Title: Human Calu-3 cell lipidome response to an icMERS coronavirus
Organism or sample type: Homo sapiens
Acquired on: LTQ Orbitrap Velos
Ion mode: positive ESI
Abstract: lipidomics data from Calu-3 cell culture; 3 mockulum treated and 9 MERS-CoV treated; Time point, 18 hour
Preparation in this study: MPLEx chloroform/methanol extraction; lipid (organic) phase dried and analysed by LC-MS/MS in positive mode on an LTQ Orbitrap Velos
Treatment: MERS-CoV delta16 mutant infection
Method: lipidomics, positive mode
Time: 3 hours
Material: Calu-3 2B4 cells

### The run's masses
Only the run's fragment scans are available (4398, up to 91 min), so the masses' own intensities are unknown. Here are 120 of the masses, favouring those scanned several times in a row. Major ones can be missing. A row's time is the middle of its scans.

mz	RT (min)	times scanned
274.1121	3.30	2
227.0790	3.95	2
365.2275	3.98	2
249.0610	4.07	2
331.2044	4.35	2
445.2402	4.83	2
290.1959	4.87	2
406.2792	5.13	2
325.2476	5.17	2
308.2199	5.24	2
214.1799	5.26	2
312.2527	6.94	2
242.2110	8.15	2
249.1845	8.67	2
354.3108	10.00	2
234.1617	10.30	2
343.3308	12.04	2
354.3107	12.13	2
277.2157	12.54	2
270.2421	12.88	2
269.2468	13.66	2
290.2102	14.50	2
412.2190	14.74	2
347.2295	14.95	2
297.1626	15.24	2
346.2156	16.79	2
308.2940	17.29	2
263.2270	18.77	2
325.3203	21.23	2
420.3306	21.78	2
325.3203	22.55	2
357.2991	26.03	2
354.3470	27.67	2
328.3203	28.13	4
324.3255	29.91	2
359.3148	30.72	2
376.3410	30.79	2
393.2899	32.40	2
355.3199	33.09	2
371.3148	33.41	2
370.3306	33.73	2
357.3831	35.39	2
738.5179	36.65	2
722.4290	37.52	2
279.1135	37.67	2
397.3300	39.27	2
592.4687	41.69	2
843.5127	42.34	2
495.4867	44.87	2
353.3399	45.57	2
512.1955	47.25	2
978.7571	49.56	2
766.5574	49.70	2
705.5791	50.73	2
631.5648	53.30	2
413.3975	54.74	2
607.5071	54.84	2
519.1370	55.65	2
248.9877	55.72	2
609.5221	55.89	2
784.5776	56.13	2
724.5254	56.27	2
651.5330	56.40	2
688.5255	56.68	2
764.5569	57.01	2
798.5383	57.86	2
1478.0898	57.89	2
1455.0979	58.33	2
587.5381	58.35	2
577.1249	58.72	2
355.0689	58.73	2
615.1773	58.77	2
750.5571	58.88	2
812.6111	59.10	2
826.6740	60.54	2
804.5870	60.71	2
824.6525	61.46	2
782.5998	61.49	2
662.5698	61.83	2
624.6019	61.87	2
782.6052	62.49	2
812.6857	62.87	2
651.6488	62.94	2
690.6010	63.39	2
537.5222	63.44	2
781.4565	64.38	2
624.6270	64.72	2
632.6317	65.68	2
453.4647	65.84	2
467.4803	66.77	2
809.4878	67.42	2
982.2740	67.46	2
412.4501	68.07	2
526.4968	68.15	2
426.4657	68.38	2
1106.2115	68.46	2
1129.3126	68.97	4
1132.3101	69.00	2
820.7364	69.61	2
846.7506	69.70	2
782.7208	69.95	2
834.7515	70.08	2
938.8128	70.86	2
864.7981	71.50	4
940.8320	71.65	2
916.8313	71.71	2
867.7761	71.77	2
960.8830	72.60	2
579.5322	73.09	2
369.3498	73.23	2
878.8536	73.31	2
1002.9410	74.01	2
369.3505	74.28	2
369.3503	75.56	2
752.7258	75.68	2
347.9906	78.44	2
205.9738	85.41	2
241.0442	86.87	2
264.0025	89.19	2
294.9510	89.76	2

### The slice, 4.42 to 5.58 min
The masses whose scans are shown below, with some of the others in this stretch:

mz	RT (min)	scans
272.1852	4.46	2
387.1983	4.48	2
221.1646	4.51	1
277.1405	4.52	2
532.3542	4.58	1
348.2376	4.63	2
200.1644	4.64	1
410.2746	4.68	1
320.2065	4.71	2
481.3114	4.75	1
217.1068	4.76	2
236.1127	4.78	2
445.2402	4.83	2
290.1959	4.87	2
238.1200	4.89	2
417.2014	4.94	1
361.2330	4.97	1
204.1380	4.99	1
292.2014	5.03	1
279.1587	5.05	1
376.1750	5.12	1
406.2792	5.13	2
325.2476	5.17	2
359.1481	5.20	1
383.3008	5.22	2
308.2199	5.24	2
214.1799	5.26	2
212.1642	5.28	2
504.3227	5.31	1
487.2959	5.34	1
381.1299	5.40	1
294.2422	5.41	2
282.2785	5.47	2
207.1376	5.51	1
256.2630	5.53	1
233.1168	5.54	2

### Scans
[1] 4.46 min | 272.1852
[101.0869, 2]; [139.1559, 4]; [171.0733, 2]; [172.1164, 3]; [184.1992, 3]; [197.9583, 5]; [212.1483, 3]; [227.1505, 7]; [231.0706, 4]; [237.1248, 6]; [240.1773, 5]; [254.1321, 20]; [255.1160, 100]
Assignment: Tentative composition C14H26NO4+. A better scan would help confirm this. Some main peaks are unassigned, so the spectrum may be mixed.

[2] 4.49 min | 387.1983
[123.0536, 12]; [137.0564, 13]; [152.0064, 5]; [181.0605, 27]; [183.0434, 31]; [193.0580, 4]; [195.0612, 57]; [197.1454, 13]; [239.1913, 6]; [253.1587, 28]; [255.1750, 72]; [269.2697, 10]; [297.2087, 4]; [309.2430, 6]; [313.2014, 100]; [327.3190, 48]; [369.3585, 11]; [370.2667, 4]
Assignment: Tentative composition C17H32NaO8+. A better scan would help confirm this.

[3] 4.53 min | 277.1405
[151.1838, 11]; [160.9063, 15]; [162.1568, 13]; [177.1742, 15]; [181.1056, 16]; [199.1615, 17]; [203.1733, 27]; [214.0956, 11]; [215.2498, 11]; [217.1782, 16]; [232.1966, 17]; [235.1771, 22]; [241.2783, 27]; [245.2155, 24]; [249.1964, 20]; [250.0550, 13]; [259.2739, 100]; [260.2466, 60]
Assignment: Tentative composition C14H22NaO4+. A better scan would help confirm this. Some main peaks are unassigned, so the spectrum may be mixed.

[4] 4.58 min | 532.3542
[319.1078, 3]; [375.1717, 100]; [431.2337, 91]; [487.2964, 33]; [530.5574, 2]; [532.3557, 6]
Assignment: Losses from the precursor: C2H7N to 487.2964. Tentative formulas, best first: C31H51NO4P+ 0.72. The first would be C31H50NO4P as [M+H]+. If C31H51NO4P+: fragment formulas: 487.2964 C29H44O4P+, 431.2337 C25H36O4P+, 375.1717 C21H28O4P+. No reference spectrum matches.

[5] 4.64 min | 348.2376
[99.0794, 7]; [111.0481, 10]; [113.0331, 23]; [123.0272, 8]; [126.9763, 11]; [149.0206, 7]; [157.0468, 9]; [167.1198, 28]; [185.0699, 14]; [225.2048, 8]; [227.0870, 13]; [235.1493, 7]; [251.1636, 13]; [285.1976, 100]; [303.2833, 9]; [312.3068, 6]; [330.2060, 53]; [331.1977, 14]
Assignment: Tentative composition C17H34NO6+. A better scan would help confirm this.

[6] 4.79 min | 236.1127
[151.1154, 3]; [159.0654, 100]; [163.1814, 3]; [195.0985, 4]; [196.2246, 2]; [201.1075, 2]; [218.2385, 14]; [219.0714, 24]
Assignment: Tentative composition C9H18NO6+. A better scan would help confirm this. Estimated probability 0.79.
Chance of each structure for C9H14O6 [M+NH4]+: triacetin, CC(=O)OCC(COC(C)=O)OC(C)=O, p=0.35 | none of these, p=0.65
Peaks: 159.0654: C7H11O4+ (C2H7NO2 lost)

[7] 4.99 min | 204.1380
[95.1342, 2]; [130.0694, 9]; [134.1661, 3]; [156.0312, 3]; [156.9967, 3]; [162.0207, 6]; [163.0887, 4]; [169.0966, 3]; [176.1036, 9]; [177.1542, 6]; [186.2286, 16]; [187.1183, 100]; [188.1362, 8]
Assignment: Tentative composition C13H18NO+. A better scan would help confirm this. Some main peaks are unassigned, so the spectrum may be mixed.

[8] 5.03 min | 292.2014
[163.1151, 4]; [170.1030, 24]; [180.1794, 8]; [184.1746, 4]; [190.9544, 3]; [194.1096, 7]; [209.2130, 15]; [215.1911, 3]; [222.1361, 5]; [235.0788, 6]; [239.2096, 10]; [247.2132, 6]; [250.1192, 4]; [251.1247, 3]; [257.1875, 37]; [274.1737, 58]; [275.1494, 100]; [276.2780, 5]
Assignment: Ion formula C16H26N3O2+; adduct and structure open. A better scan would help confirm this.

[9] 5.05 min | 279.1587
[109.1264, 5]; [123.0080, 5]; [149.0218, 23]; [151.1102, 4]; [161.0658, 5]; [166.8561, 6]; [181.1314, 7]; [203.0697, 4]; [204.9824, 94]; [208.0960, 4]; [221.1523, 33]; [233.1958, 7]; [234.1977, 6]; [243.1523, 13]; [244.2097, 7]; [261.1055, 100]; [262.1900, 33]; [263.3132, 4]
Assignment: Tentative composition C16H23O4+. Some main peaks are unassigned, so the spectrum may be mixed.

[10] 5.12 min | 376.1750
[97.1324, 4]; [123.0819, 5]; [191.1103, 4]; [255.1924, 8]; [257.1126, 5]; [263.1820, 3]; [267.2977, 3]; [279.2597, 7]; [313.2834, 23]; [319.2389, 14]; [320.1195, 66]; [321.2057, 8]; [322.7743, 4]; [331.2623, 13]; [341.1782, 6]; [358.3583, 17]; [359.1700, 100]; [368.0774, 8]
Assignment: Tentative composition C20H26NO6+. A better scan would help confirm this.

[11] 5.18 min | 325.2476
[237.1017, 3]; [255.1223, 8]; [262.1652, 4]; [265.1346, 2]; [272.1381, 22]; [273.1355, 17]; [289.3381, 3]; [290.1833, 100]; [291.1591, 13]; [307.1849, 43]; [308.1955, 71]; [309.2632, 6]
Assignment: Tentative composition C18H33N2O3+. A better scan would help confirm this. Some main peaks are unassigned, so the spectrum may be mixed.

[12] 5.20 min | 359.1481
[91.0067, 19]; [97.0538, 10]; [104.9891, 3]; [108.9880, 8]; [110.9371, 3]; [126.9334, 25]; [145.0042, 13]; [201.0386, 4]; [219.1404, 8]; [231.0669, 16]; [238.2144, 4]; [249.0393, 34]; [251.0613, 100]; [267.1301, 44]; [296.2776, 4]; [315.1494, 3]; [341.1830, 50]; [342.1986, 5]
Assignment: Tentative composition C20H23O6+. A better scan would help confirm this. Some main peaks are unassigned, so the spectrum may be mixed.

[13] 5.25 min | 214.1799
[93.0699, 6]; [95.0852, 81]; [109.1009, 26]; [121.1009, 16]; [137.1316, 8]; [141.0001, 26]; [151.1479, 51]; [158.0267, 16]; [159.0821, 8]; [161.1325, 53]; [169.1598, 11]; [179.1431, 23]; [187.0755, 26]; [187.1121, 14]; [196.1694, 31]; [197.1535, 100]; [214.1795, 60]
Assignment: Ion formula C12H24NO2+; adduct and structure open. Estimated probability 0.99.
Peaks: 93.0699: C7H9+ | 95.0852: C7H11+ (C5H13NO2 lost) | 109.1009: C8H13+ (C4H11NO2 lost) | 121.1009: C9H13+ | 137.1316: C10H17+ (C2H7NO2 lost) | 151.1479: C11H19+ (CH5NO2 lost) | 161.1325: C12H17+ (2 H2O + NH3 lost) | 179.1431: C12H19O+ (H2O + NH3 lost) | 196.1694: C12H22NO+ (H2O lost) | 197.1535: C12H21O2+ (NH3 lost) | 214.1795: C12H24NO2+ precursor

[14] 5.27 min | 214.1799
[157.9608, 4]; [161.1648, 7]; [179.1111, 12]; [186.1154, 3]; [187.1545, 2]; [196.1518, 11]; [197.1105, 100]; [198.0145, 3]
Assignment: Tentative composition C12H24NO2+. A better scan would help confirm this. Some main peaks are unassigned, so the spectrum may be mixed.

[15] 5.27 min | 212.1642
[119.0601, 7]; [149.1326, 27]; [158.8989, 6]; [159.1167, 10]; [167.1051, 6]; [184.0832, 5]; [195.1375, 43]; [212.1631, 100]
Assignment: Ion formula C12H22NO2+; adduct and structure open. Estimated probability 0.98.
Peaks: 149.1326: C11H17+ (CH5NO2 lost) | 159.1167: C12H15+ (2 H2O + NH3 lost) | 195.1375: C12H19O2+ (NH3 lost) | 212.1631: C12H22NO2+ precursor

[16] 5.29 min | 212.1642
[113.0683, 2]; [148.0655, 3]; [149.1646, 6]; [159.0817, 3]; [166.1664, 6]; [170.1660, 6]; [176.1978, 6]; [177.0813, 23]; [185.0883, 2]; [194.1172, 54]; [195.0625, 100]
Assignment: Ion formula C12H22NO2+; adduct and structure open. A better scan would help confirm this. Some main peaks are unassigned, so the spectrum may be mixed.

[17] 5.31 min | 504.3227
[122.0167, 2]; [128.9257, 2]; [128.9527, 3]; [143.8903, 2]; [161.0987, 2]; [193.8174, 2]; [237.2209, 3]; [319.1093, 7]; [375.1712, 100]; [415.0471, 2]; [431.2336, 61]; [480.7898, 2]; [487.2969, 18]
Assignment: Tentative composition C29H47NO4P+. Estimated probability 0.59.
Chance of each structure for C29H43O4P [M+NH4]+: CC(C)(C)c1cc2c(c(C(C)(C)C)c1)OP(=O)(O)Oc1c(cc(C(C)(C)C)cc1C(C)(C)C)C2, p=0.47 | none of these, p=0.53
Peaks: 319.1093: C17H20O4P+ (C12H27N lost) | 375.1712: C21H28O4P+ (C8H19N lost) | 431.2336: C25H36O4P+ (C4H11N lost) | 487.2969: C29H44O4P+ (NH3 lost)

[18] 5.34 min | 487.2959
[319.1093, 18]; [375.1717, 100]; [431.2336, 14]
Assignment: [M+H]+ of C29H43O4P; best candidate, uncertain: CC(C)(C)c1cc2c(c(C(C)(C)C)c1)OP(=O)(O)Oc1c(cc(C(C)(C)C)cc1C(C)(C)C)C2. Estimated probability 0.52. Likely class: Organic phosphoric acids and derivatives.
Chance of each structure for C29H43O4P [M+H]+: CC(C)(C)c1cc2c(c(C(C)(C)C)c1)OP(=O)(O)Oc1c(cc(C(C)(C)C)cc1C(C)(C)C)C2, p=0.52 | CC(C)(C)c1ccc2c(C(C)(C)C)c1Cc1c(C(C)(C)C)ccc(c1C(C)(C)C)OP(=O)(O)O2, p=0.04 | COP1(=O)Oc2c(cc(C(C)(C)C)cc2C(C)(C)C)-c2cc(C(C)(C)C)cc(C(C)(C)C)c2O1, p=0.04 | CC(C)(C)c1cc2c(c(C(C)(C)C)c1)Cc1c(cc(C(C)(C)C)cc1C(C)(C)C)OP(=O)(O)O2, p=0.04 | none of these, p=0.36
Peaks: 319.1093: C17H20O4P+ (C12H24 lost) | 375.1717: C21H28O4P+ (C8H16 lost) | 431.2336: C25H36O4P+ (C4H8 lost)

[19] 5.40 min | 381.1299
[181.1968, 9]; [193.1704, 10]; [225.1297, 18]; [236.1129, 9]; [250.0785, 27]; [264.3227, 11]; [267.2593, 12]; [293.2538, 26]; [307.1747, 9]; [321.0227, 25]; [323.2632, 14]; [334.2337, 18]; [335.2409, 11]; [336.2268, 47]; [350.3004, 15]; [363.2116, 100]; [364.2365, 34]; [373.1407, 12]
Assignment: Tentative composition C20H22NaO6+. A better scan would help confirm this.

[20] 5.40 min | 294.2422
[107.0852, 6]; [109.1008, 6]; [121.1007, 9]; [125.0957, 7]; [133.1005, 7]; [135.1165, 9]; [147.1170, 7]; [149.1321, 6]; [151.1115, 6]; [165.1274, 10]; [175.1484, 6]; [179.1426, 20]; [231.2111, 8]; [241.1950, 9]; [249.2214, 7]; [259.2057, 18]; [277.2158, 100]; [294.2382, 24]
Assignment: Ion formula C18H32NO2+; adduct and structure open. Estimated probability 1.00.
Peaks: 107.0852: C8H11+ (C10H21NO2 lost) | 109.1008: C8H13+ (C10H19NO2 lost) | 121.1007: C9H13+ (C9H19NO2 lost) | 125.0957: C8H13O+ (C10H19NO lost) | 133.1005: C10H13+ (C8H19NO2 lost) | 135.1165: C10H15+ (C8H17NO2 lost) | 147.1170: C11H15+ (C7H17NO2 lost) | 149.1321: C11H17+ (C7H15NO2 lost) | 151.1115: C10H15O+ (C8H17NO lost) | 165.1274: C11H17O+ (C7H15NO lost) | 175.1484: C13H19+ (C5H13NO2 lost) | 179.1426: C12H19O+ (C6H13NO lost) | 231.2111: C17H27+ (CH5NO2 lost) | 241.1950: C18H25+ (2 H2O + NH3 lost) | 249.2214: C17H29O+ (CH3NO lost) | 259.2057: C18H27O+ (H2O + NH3 lost) | 277.2158: C18H29O2+ (NH3 lost)

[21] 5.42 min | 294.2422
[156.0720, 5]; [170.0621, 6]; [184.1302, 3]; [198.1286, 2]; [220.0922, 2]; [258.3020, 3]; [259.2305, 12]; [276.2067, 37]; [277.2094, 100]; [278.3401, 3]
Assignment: Tentative composition C18H32NO2+. Some main peaks are unassigned, so the spectrum may be mixed.

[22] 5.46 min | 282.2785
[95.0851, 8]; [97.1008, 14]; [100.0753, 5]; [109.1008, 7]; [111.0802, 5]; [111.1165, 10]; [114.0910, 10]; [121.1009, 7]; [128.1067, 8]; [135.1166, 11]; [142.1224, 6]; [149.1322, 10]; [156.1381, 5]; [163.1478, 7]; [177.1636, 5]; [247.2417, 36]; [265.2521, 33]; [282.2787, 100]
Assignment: C18H35NO, seen as [M+H]+: FA 18:1 amide. The chain is known only by its carbons and double bonds. Class: fatty acid amide.
Peaks: 95.0851: C7H11+ (C11H25NO lost) | 97.1008: C7H13+ (C11H23NO lost) | 100.0753: C5H10NO+ (C13H26 lost) | 109.1008: C8H13+ (C10H23NO lost) | 111.0802: C7H11O+ (C11H25N lost) | 111.1165: C8H15+ (C10H21NO lost) | 114.0910: C6H12NO+ (C12H24 lost) | 121.1009: C9H13+ | 128.1067: C7H14NO+ (C11H22 lost) | 135.1166: C10H15+ | 142.1224: C8H16NO+ (C10H20 lost) | 149.1322: C11H17+ | 156.1381: C9H18NO+ (C9H18 lost) | 247.2417: C18H31+ (H2O + NH3 lost) | 265.2521: C18H33O+ (NH3 lost) | 282.2787: C18H36NO+ precursor

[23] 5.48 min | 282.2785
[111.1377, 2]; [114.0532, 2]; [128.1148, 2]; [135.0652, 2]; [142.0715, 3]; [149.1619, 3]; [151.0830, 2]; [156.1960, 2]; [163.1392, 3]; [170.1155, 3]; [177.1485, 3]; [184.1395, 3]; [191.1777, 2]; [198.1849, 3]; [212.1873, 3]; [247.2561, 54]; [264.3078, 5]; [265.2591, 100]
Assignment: Ion formula C18H36NO+; adduct and structure open. A better scan would help confirm this. Some main peaks are unassigned, so the spectrum may be mixed.

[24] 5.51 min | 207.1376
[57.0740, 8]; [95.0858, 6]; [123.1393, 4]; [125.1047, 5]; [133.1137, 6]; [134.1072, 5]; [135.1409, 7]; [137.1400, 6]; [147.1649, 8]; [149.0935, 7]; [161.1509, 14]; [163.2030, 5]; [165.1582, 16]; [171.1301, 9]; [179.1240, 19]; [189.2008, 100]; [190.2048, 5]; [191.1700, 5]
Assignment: Ion formula C13H19O2+; adduct and structure open. A better scan would help confirm this. Some main peaks are unassigned, so the spectrum may be mixed.

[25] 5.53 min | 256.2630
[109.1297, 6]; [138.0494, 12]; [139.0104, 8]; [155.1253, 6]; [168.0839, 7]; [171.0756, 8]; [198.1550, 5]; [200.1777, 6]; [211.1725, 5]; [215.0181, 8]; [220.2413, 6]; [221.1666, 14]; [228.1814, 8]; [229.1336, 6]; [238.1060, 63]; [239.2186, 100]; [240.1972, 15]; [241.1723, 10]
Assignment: Tentative composition C16H34NO+.

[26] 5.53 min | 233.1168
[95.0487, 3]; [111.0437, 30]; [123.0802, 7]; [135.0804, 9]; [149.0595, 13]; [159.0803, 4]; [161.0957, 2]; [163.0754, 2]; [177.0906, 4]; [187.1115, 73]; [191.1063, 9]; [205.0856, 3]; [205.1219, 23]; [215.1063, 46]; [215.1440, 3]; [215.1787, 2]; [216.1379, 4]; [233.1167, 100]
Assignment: Ion C14H17O3+, likely [M+H]+ of C14H16O3; structure open. Estimated probability 0.70.
Peaks: 95.0487: C6H7O+ (C8H10O2 lost) | 111.0437: C6H7O2+ (C8H10O lost) | 123.0802: C8H11O+ (C6H6O2 lost) | 135.0804: C9H11O+ (C5H6O2 lost) | 149.0595: C9H9O2+ (C5H8O lost) | 159.0803: C11H11O+ (C3H6O2 lost) | 177.0906: C11H13O2+ (C3H4O lost) | 187.1115: C13H15O+ (CH2O2 lost) | 191.1063: C12H15O2+ (C2H2O lost) | 205.1219: C13H17O2+ (CO lost) | 215.1063: C14H15O2+ (H2O lost) | 233.1167: C14H17O3+ precursor

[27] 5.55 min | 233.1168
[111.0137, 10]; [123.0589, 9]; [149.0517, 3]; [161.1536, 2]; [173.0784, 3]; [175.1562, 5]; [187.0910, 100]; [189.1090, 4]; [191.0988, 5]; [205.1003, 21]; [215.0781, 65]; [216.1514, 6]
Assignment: Ion formula C14H17O3+; adduct and structure open. A better scan would help confirm this. Some main peaks are unassigned, so the spectrum may be mixed.

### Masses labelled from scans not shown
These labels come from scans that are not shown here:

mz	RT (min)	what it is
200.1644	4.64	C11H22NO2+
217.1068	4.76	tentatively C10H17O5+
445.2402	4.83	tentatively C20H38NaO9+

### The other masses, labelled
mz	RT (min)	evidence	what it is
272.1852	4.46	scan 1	tentatively C14H26NO4+ (the spectrum may be mixed)
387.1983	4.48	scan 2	tentatively C17H32NaO8+
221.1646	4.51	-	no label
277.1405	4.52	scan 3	tentatively C14H22NaO4+ (the spectrum may be mixed)
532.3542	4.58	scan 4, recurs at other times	no label (perhaps background, or a peak's tail)
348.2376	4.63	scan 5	tentatively C17H34NO6+
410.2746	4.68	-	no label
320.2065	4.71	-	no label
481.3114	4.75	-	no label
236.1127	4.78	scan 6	tentatively C9H18NO6+
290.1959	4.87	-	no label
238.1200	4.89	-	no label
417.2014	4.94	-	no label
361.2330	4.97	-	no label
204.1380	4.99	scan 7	tentatively C13H18NO+ (the spectrum may be mixed)
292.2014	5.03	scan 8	probably C16H26N3O2+
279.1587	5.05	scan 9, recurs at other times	tentatively C16H23O4+ (the spectrum may be mixed) (perhaps background, or a peak's tail)
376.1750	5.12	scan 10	tentatively C20H26NO6+
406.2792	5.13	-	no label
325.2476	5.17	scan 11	tentatively C18H33N2O3+ (the spectrum may be mixed)
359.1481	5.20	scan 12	tentatively C20H23O6+ (the spectrum may be mixed)
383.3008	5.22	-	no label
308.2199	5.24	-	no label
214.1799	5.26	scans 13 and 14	C12H24NO2+
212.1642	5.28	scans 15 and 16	C12H22NO2+
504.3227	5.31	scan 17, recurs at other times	tentatively C29H47NO4P+ (perhaps background, or a peak's tail)
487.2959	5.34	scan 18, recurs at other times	tentatively CC(C)(C)c1cc2c(c(C(C)(C)C)c1)OP(=O)(O)Oc1c(cc(C(C)(C)C)cc1C(C)(C)C)C2, C29H43O4P [M+H]+, usually a lab contaminant (perhaps background, or a peak's tail)
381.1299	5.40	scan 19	tentatively C20H22NaO6+
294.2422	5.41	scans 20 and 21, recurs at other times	C18H32NO2+ (perhaps background, or a peak's tail)
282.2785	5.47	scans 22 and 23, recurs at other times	putatively FA 18:1 amide, C18H35NO [M+H]+, usually a lab contaminant (perhaps background, or a peak's tail)
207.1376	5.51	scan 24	probably C13H19O2+ (the spectrum may be mixed)
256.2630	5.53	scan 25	tentatively C16H34NO+
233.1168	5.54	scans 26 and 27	probably C14H16O3 [M+H]+